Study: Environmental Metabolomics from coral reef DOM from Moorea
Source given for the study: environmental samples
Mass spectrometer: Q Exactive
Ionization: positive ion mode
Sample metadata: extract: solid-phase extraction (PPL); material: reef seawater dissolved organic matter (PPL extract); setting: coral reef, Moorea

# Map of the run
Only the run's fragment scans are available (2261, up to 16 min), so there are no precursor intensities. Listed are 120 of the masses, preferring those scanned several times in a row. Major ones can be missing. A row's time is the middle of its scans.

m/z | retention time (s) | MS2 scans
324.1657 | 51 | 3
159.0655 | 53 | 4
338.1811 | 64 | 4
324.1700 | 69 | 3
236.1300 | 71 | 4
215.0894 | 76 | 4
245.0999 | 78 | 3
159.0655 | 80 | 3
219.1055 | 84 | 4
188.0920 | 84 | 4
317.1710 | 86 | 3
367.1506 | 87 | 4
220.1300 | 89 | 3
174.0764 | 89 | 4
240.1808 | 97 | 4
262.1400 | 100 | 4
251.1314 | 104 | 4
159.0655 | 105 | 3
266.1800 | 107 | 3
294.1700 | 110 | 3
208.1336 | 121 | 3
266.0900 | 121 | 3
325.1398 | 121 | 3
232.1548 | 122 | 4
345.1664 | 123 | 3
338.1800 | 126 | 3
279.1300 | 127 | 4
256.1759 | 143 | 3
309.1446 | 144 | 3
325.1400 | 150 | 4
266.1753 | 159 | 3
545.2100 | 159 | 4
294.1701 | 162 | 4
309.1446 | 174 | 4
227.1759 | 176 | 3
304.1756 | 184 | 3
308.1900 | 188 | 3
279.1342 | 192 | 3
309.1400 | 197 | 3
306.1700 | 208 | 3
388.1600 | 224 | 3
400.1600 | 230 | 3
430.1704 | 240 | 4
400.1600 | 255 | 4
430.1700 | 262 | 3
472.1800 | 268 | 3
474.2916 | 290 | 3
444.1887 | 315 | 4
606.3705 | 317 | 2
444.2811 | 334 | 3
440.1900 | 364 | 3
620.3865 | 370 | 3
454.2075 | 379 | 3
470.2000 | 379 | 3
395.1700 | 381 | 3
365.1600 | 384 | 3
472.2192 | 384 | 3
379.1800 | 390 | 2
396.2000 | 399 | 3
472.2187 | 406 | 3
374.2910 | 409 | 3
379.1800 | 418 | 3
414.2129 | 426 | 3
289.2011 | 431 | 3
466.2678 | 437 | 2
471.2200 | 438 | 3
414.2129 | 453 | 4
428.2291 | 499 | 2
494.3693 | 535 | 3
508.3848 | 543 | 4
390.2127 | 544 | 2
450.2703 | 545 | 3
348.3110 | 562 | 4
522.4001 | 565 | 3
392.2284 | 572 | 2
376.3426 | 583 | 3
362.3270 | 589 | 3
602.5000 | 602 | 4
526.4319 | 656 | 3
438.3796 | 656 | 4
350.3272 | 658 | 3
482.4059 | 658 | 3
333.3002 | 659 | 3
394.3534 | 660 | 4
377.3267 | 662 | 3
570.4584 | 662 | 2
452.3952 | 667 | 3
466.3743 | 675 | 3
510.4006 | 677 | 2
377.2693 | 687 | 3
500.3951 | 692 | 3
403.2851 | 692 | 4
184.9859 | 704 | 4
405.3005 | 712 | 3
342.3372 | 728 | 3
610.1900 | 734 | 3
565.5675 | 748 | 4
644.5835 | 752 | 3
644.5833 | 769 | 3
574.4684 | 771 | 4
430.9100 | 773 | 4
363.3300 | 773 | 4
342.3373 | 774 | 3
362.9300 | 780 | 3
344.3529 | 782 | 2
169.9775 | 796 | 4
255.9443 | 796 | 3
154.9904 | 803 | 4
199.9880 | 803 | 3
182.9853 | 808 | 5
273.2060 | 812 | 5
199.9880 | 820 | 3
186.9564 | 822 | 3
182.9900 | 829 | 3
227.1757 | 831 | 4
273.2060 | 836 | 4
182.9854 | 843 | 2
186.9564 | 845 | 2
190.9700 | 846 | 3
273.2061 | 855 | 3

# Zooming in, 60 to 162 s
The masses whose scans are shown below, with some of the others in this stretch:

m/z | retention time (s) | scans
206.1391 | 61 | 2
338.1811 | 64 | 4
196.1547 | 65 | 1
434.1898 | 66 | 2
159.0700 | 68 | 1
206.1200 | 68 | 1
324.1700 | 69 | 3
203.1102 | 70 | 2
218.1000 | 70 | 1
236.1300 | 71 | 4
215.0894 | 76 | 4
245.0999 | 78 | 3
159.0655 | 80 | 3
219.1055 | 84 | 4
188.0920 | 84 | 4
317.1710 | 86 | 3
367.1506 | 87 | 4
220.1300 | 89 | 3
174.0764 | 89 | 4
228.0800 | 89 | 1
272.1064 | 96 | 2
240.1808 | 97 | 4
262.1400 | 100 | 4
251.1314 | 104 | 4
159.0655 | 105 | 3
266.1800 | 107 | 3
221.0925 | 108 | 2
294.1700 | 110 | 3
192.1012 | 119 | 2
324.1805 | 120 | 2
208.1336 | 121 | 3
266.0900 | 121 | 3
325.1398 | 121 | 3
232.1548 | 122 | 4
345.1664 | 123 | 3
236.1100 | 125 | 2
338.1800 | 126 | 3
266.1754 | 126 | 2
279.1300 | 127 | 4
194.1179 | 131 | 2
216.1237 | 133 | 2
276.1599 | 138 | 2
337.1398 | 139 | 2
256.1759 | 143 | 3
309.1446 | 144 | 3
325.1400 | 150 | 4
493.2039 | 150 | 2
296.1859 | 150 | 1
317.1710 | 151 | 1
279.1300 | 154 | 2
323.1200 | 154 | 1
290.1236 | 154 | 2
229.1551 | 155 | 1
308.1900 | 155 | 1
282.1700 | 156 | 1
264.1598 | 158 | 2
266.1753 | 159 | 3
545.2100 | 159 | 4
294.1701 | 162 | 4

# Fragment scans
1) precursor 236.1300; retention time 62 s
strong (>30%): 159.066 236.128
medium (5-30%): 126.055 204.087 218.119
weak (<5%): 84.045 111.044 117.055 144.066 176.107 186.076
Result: Best ion formula, uncertain: C13H18NO3+.

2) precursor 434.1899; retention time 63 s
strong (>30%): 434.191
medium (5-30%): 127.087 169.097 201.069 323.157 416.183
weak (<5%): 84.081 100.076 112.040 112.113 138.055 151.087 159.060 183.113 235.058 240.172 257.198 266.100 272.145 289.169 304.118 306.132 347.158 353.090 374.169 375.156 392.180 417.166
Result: C17H32N5O4S2+; most likely C17H31N5O4S2 as [M+H]+. No structure assigned. Likely class: Carboxylic acids and derivatives.
Annotated peaks: m/z 84.081 C5H10N+ | m/z 100.076 C5H10NO+ | m/z 112.040 C5H6NO2+ | m/z 112.113 C7H14N+ | m/z 127.087 C6H11N2O+ | m/z 138.055 C7H8NO2+ | m/z 151.087 C8H11N2O+ | m/z 159.060 C6H11N2OS+ | m/z 169.097 C8H13N2O2+ | m/z 183.113 C9H15N2O2+ | m/z 240.172 C12H22N3O2+ | m/z 257.198 C12H25N4O2+ | m/z 266.100 C9H20N3O2S2+ | m/z 289.169 C12H25N4O2S+ | m/z 323.157 C12H27N4O2S2+ | m/z 347.158 C14H27N4O2S2+ | m/z 374.169 C15H28N5O2S2+ | m/z 434.191 C17H32N5O4S2+ precursor

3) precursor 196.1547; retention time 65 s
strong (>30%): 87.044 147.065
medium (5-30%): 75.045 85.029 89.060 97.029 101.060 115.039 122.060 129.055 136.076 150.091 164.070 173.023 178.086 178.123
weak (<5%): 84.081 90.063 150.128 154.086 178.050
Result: C8H22NO4+; most likely C8H18O4 as [M+NH4]+. No structure assigned.
Annotated peaks: m/z 75.045 C3H7O2+ | m/z 85.029 C4H5O2+ | m/z 87.044 C4H7O2+ | m/z 89.060 C4H9O2+ | m/z 101.060 C5H9O2+

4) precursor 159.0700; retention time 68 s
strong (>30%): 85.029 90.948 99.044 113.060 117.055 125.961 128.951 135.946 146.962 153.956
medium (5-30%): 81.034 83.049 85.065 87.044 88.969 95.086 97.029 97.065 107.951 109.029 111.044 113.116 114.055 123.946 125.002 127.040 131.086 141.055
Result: Likely inorganic or metal-containing ion. This scan alone may not settle the call.

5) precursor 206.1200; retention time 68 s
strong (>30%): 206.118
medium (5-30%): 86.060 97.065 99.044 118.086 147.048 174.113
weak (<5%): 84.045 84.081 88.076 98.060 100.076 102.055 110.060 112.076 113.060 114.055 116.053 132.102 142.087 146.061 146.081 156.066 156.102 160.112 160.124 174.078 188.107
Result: C12H16NO2+; most likely C12H15NO2 as [M+H]+. No structure assigned.
Annotated peaks: m/z 84.045 C4H6NO+ | m/z 84.081 C5H10N+ | m/z 86.060 C4H8NO+ | m/z 88.076 C4H10NO+ | m/z 97.065 C6H9O+ | m/z 98.060 C5H8NO+ | m/z 99.044 C5H7O2+ | m/z 100.076 C5H10NO+ | m/z 102.055 C4H8NO2+ | m/z 110.060 C6H8NO+ | m/z 112.076 C6H10NO+ | m/z 113.060 C6H9O2+ | m/z 114.055 C5H8NO2+ | m/z 118.086 C5H12NO2+ | m/z 142.087 C7H12NO2+ | m/z 146.061 C9H8NO+ | m/z 156.102 C8H14NO2+ | m/z 160.112 C11H14N+ | m/z 188.107 C12H14NO+ | m/z 206.118 C12H16NO2+ precursor

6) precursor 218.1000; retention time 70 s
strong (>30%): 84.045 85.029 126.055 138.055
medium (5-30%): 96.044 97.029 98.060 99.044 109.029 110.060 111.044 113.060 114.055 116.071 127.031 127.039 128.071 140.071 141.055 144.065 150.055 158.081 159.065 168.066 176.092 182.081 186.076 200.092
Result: C9H16NO5+; most likely C9H15NO5 as [M+H]+. No structure assigned.
Annotated peaks: m/z 84.045 C4H6NO+ | m/z 85.029 C4H5O2+ | m/z 96.044 C5H6NO+ | m/z 97.029 C5H5O2+ | m/z 98.060 C5H8NO+ | m/z 99.044 C5H7O2+ | m/z 109.029 C6H5O2+ | m/z 110.060 C6H8NO+ | m/z 111.044 C6H7O2+ | m/z 113.060 C6H9O2+ | m/z 114.055 C5H8NO2+ | m/z 116.071 C5H10NO2+ | m/z 126.055 C6H8NO2+ | m/z 127.039 C6H7O3+ | m/z 128.071 C6H10NO2+ | m/z 138.055 C7H8NO2+ | m/z 140.071 C7H10NO2+ | m/z 141.055 C7H9O3+ | m/z 144.065 C6H10NO3+ | m/z 150.055 C8H8NO2+ | m/z 158.081 C7H12NO3+ | m/z 159.065 C7H11O4+ | m/z 168.066 C8H10NO3+ | m/z 176.092 C7H14NO4+ | m/z 182.081 C9H12NO3+ | m/z 186.076 C8H12NO4+ | m/z 200.092 C9H14NO4+

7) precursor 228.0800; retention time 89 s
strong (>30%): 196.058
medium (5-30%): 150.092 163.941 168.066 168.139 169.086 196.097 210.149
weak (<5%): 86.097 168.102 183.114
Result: Small ions: 150.092 C9H12NO+. Formula: undetermined. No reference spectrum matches.

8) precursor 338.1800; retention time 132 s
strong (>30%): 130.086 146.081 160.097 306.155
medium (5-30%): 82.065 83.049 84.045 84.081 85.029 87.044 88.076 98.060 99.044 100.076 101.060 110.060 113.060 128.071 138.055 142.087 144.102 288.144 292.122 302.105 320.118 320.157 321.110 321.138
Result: C14H28NO8+; most likely C14H27NO8 as [M+H]+. No structure assigned. Likely class: Organooxygen compounds.
Annotated peaks: m/z 82.065 C5H8N+ | m/z 83.049 C5H7O+ | m/z 84.045 C4H6NO+ | m/z 84.081 C5H10N+ | m/z 85.029 C4H5O2+ | m/z 87.044 C4H7O2+ | m/z 88.076 C4H10NO+ | m/z 98.060 C5H8NO+ | m/z 99.044 C5H7O2+ | m/z 100.076 C5H10NO+ | m/z 101.060 C5H9O2+ | m/z 110.060 C6H8NO+ | m/z 113.060 C6H9O2+ | m/z 128.071 C6H10NO2+ | m/z 130.086 C6H12NO2+ | m/z 138.055 C7H8NO2+ | m/z 142.087 C7H12NO2+ | m/z 144.102 C7H14NO2+ | m/z 146.081 C6H12NO3+ | m/z 160.097 C7H14NO3+ | m/z 288.144 C13H22NO6+ | m/z 306.155 C13H24NO7+

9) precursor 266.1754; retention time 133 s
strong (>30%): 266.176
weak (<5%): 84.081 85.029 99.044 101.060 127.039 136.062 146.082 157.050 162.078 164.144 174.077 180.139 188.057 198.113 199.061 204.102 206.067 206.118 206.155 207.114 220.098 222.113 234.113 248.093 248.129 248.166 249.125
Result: The ion is C15H24NO3+.
Annotated peaks: m/z 84.081 C5H10N+ | m/z 85.029 C4H5O2+ | m/z 99.044 C5H7O2+ | m/z 101.060 C5H9O2+ | m/z 127.039 C6H7O3+ | m/z 146.082 C6H12NO3+ | m/z 164.144 C11H18N+ | m/z 180.139 C11H18NO+ | m/z 198.113 C10H16NO3+ | m/z 204.102 C12H14NO2+ | m/z 206.118 C12H16NO2+ | m/z 206.155 C13H20NO+ | m/z 222.113 C12H16NO3+ | m/z 248.166 C15H22NO2+ | m/z 266.176 C15H24NO3+ precursor

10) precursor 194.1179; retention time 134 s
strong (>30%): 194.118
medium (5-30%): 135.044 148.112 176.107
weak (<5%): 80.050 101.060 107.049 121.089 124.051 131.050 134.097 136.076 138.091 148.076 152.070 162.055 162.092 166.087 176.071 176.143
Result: C11H16NO2+; most likely C11H15NO2 as [M+H]+. No structure assigned.
Annotated peaks: m/z 80.050 C5H6N+ | m/z 107.049 C7H7O+ | m/z 131.050 C9H7O+ | m/z 134.097 C9H12N+ | m/z 135.044 C8H7O2+ | m/z 136.076 C8H10NO+ | m/z 148.076 C9H10NO+ | m/z 148.112 C10H14N+ | m/z 162.092 C10H12NO+ | m/z 166.087 C9H12NO2+ | m/z 176.107 C11H14NO+ | m/z 194.118 C11H16NO2+ precursor

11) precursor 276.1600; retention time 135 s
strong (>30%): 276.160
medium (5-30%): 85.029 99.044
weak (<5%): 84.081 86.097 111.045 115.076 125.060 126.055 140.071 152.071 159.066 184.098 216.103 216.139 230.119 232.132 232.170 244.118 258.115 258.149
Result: The ion is C16H22NO3+.
Annotated peaks: m/z 84.081 C5H10N+ | m/z 85.029 C4H5O2+ | m/z 86.097 C5H12N+ | m/z 99.044 C5H7O2+ | m/z 111.045 C6H7O2+ | m/z 115.076 C6H11O2+ | m/z 125.060 C7H9O2+ | m/z 152.071 C8H10NO2+ | m/z 184.098 C9H14NO3+ | m/z 216.139 C14H18NO+ | m/z 232.170 C15H22NO+ | m/z 258.149 C16H20NO2+ | m/z 276.160 C16H22NO3+ precursor

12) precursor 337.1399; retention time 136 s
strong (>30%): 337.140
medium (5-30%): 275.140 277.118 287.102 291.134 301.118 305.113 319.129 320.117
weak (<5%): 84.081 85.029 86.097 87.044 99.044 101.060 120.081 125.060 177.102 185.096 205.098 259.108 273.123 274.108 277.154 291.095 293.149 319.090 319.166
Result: The ion is C16H21N2O6+.
Annotated peaks: m/z 84.081 C5H10N+ | m/z 85.029 C4H5O2+ | m/z 86.097 C5H12N+ | m/z 87.044 C4H7O2+ | m/z 99.044 C5H7O2+ | m/z 101.060 C5H9O2+ | m/z 120.081 C8H10N+ | m/z 125.060 C7H9O2+ | m/z 177.102 C10H13N2O+ | m/z 185.096 C13H13O+ | m/z 205.098 C11H13N2O2+ | m/z 259.108 C14H15N2O3+ | m/z 273.123 C15H17N2O3+ | m/z 274.108 C15H16NO4+ | m/z 275.140 C15H19N2O3+ | m/z 277.118 C14H17N2O4+ | m/z 291.134 C15H19N2O4+ | m/z 293.149 C15H21N2O4+ | m/z 301.118 C16H17N2O4+ | m/z 305.113 C15H17N2O5+ | m/z 319.129 C16H19N2O5+ | m/z 337.140 C16H21N2O6+ precursor

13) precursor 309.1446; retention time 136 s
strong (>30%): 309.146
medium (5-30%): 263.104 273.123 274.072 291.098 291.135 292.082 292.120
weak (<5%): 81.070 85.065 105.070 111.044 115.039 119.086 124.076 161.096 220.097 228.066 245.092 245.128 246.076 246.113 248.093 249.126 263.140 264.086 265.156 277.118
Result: The ion is C15H21N2O5+.
Annotated peaks: m/z 81.070 C6H9+ | m/z 85.065 C5H9O+ | m/z 105.070 C8H9+ | m/z 111.044 C6H7O2+ | m/z 115.039 C5H7O3+ | m/z 119.086 C9H11+ | m/z 124.076 C7H10NO+ | m/z 161.096 C11H13O+ | m/z 220.097 C12H14NO3+ | m/z 228.066 C13H10NO3+ | m/z 245.092 C13H13N2O3+ | m/z 245.128 C14H17N2O2+ | m/z 246.076 C13H12NO4+ | m/z 246.113 C14H16NO3+ | m/z 248.093 C13H14NO4+ | m/z 263.104 C13H15N2O4+ | m/z 263.140 C14H19N2O3+ | m/z 264.086 C13H14NO5+ | m/z 265.156 C14H21N2O3+ | m/z 273.123 C15H17N2O3+ | m/z 277.118 C14H17N2O4+ | m/z 291.135 C15H19N2O4+ | m/z 309.146 C15H21N2O5+ precursor

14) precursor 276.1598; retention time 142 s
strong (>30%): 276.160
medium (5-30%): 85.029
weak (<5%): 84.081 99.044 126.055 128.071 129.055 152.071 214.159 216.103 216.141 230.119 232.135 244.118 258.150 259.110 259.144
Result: The ion is C16H22NO3+.
Annotated peaks: m/z 84.081 C5H10N+ | m/z 85.029 C4H5O2+ | m/z 99.044 C5H7O2+ | m/z 126.055 C6H8NO2+ | m/z 128.071 C6H10NO2+ | m/z 129.055 C6H9O3+ | m/z 152.071 C8H10NO2+ | m/z 214.159 C15H20N+ | m/z 216.103 C13H14NO2+ | m/z 230.119 C14H16NO2+ | m/z 232.135 C14H18NO2+ | m/z 258.150 C16H20NO2+ | m/z 276.160 C16H22NO3+ precursor

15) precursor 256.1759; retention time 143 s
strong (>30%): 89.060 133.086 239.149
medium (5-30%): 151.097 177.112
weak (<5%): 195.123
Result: pentaethylene glycol, OCCOCCOCCOCCOCCO; C10H22O6, [M+NH4]+. No standard was run.
Ranked candidates for C10H22O6 [M+NH4]+: pentaethylene glycol, OCCOCCOCCOCCOCCO, p=0.91 | not listed, p=0.09
Annotated peaks: m/z 89.060 C4H9O2+ | m/z 133.086 C6H13O3+ | m/z 151.097 C6H15O4+ | m/z 177.112 C8H17O4+ | m/z 195.123 C8H19O5+ | m/z 239.149 C10H23O6+

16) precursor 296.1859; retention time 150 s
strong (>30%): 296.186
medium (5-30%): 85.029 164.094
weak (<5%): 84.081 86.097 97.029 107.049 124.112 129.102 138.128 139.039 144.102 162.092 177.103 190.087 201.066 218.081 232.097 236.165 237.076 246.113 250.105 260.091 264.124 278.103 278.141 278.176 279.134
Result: Best ion formula, uncertain: C16H26NO4+.
Annotated peaks: m/z 84.081 C5H10N+ | m/z 85.029 C4H5O2+ | m/z 86.097 C5H12N+ | m/z 97.029 C5H5O2+ | m/z 107.049 C7H7O+ | m/z 124.112 C8H14N+ | m/z 138.128 C9H16N+ | m/z 139.039 C7H7O3+ | m/z 144.102 C7H14NO2+ | m/z 162.092 C10H12NO+ | m/z 236.165 C14H22NO2+ | m/z 278.176 C16H24NO3+ | m/z 296.186 C16H26NO4+ precursor

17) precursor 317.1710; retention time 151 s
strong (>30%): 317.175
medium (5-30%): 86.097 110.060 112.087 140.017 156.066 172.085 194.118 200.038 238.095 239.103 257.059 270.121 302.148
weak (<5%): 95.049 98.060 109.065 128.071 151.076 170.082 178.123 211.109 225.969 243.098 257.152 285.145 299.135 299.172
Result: Mass differences fit CH4O to 285.145. Small ions: 170.082 C8H12NO3+, 156.066 C7H10NO3+, 151.076 C9H11O2+, 128.071 C6H10NO2+, 112.087 C5H10N3+, 110.060 C6H8NO+, 109.065 C7H9O+, 98.060 C5H8NO+, 95.049 C6H7O+, 86.097 C5H12N+. Often a marker: 86.097 (leucine or isoleucine immonium); isomers are possible. Formula: undetermined. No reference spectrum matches.

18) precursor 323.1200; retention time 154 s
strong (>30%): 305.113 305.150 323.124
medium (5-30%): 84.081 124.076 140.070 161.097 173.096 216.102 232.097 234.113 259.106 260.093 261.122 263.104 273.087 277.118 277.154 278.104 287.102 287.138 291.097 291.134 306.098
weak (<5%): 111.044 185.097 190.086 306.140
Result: Small ions: 124.076 C7H10NO+, 111.044 C6H7O2+, 84.081 C5H10N+. Formula: undetermined. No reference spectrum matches.

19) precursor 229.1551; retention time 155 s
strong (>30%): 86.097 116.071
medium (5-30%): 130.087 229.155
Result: [M+H]+ of C11H20N2O3; a weak lead is H-Ile-Pro-OH, CCC(C)C(N)C(=O)N1CCCC1C(=O)O or something close to it.
Ranked candidates for C11H20N2O3 [M+H]+: H-Ile-Pro-OH, CCC(C)C(N)C(=O)N1CCCC1C(=O)O, p=0.18 | Leucylproline, CC(C)CC(N)C(=O)N1CCCC1C(=O)O, p=0.14 | not listed, p=0.68
Annotated peaks: m/z 86.097 C5H12N+ | m/z 116.071 C5H10NO2+ | m/z 130.087 C6H12NO2+ | m/z 229.155 C11H21N2O3+ precursor

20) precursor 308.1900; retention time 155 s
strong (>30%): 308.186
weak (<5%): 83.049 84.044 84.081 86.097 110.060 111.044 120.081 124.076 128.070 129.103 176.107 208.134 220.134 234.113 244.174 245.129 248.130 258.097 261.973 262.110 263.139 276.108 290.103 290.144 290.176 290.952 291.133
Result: Mass differences fit CH2O2 + H2O to 244.174. Small ions: 120.081 C8H10N+, 86.097 C5H12N+, 84.081 C5H10N+, 84.044 C4H6NO+, 83.049 C5H7O+. Often a marker: 120.081 (phenylalanine immonium), 86.097 (leucine or isoleucine immonium), 84.081 (lysine or pipecolate immonium); isomers are possible. Formula: undetermined. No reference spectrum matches.

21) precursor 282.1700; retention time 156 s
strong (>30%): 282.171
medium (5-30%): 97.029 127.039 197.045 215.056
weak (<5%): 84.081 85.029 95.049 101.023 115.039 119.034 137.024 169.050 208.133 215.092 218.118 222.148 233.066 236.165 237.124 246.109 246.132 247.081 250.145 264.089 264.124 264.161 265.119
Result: Best ion formula, uncertain: C15H24NO4+.

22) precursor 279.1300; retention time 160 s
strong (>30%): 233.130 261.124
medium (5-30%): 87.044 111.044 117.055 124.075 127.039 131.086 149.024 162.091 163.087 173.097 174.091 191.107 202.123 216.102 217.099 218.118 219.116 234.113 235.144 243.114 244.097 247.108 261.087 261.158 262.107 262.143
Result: Small ions: 127.039 C6H7O3+, 117.055 C5H9O3+, 111.044 C6H7O2+, 87.044 C4H7O2+. Formula: undetermined. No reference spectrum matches.

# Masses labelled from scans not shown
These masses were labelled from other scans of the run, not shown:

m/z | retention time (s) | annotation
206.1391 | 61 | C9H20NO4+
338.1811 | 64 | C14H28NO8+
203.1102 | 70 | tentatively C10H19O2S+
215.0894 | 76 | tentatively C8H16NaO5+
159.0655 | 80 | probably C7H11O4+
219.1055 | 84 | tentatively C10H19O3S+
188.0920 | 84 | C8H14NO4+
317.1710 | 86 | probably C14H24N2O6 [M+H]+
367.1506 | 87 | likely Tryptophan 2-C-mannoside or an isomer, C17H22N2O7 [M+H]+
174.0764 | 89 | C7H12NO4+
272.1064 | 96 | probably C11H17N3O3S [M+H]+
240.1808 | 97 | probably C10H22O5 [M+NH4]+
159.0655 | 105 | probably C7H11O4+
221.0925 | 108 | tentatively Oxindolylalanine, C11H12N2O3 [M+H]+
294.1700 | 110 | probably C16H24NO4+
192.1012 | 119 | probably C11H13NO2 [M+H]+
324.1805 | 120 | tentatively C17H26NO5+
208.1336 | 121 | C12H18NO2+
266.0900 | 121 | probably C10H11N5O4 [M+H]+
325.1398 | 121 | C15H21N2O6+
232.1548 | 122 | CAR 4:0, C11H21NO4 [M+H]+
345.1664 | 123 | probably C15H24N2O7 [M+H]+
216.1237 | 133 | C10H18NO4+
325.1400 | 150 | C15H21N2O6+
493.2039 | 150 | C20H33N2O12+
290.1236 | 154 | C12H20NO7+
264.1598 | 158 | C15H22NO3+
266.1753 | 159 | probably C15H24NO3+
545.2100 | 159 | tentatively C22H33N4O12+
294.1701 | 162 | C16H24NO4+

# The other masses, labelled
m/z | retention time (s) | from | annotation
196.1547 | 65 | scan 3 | probably C8H18O4 [M+NH4]+
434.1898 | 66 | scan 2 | probably C17H31N5O4S2 [M+H]+
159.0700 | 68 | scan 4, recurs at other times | probably an inorganic or metal-containing ion (perhaps background, or a peak's tail)
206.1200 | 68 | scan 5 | probably C12H15NO2 [M+H]+
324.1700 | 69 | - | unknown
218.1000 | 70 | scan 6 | probably C9H15NO5 [M+H]+
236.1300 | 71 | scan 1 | tentatively C13H18NO3+
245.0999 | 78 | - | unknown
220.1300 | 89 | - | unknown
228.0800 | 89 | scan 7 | unknown
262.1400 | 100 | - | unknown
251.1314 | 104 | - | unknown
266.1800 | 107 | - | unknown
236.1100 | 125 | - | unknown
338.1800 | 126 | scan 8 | probably C14H27NO8 [M+H]+
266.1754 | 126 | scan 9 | C15H24NO3+
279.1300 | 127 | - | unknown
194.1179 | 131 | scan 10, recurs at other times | probably C11H15NO2 [M+H]+ (perhaps background, or a peak's tail)
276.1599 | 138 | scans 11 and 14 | C16H22NO3+
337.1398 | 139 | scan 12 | C16H21N2O6+
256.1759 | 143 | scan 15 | pentaethylene glycol, C10H22O6 [M+NH4]+, usually a lab contaminant
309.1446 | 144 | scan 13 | C15H21N2O5+
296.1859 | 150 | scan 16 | tentatively C16H26NO4+
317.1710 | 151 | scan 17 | unknown
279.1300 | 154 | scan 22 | unknown
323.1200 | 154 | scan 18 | unknown
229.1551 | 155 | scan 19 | tentatively H-Ile-Pro-OH or an isomer, C11H20N2O3 [M+H]+
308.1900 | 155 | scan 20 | unknown
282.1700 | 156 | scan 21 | tentatively C15H24NO4+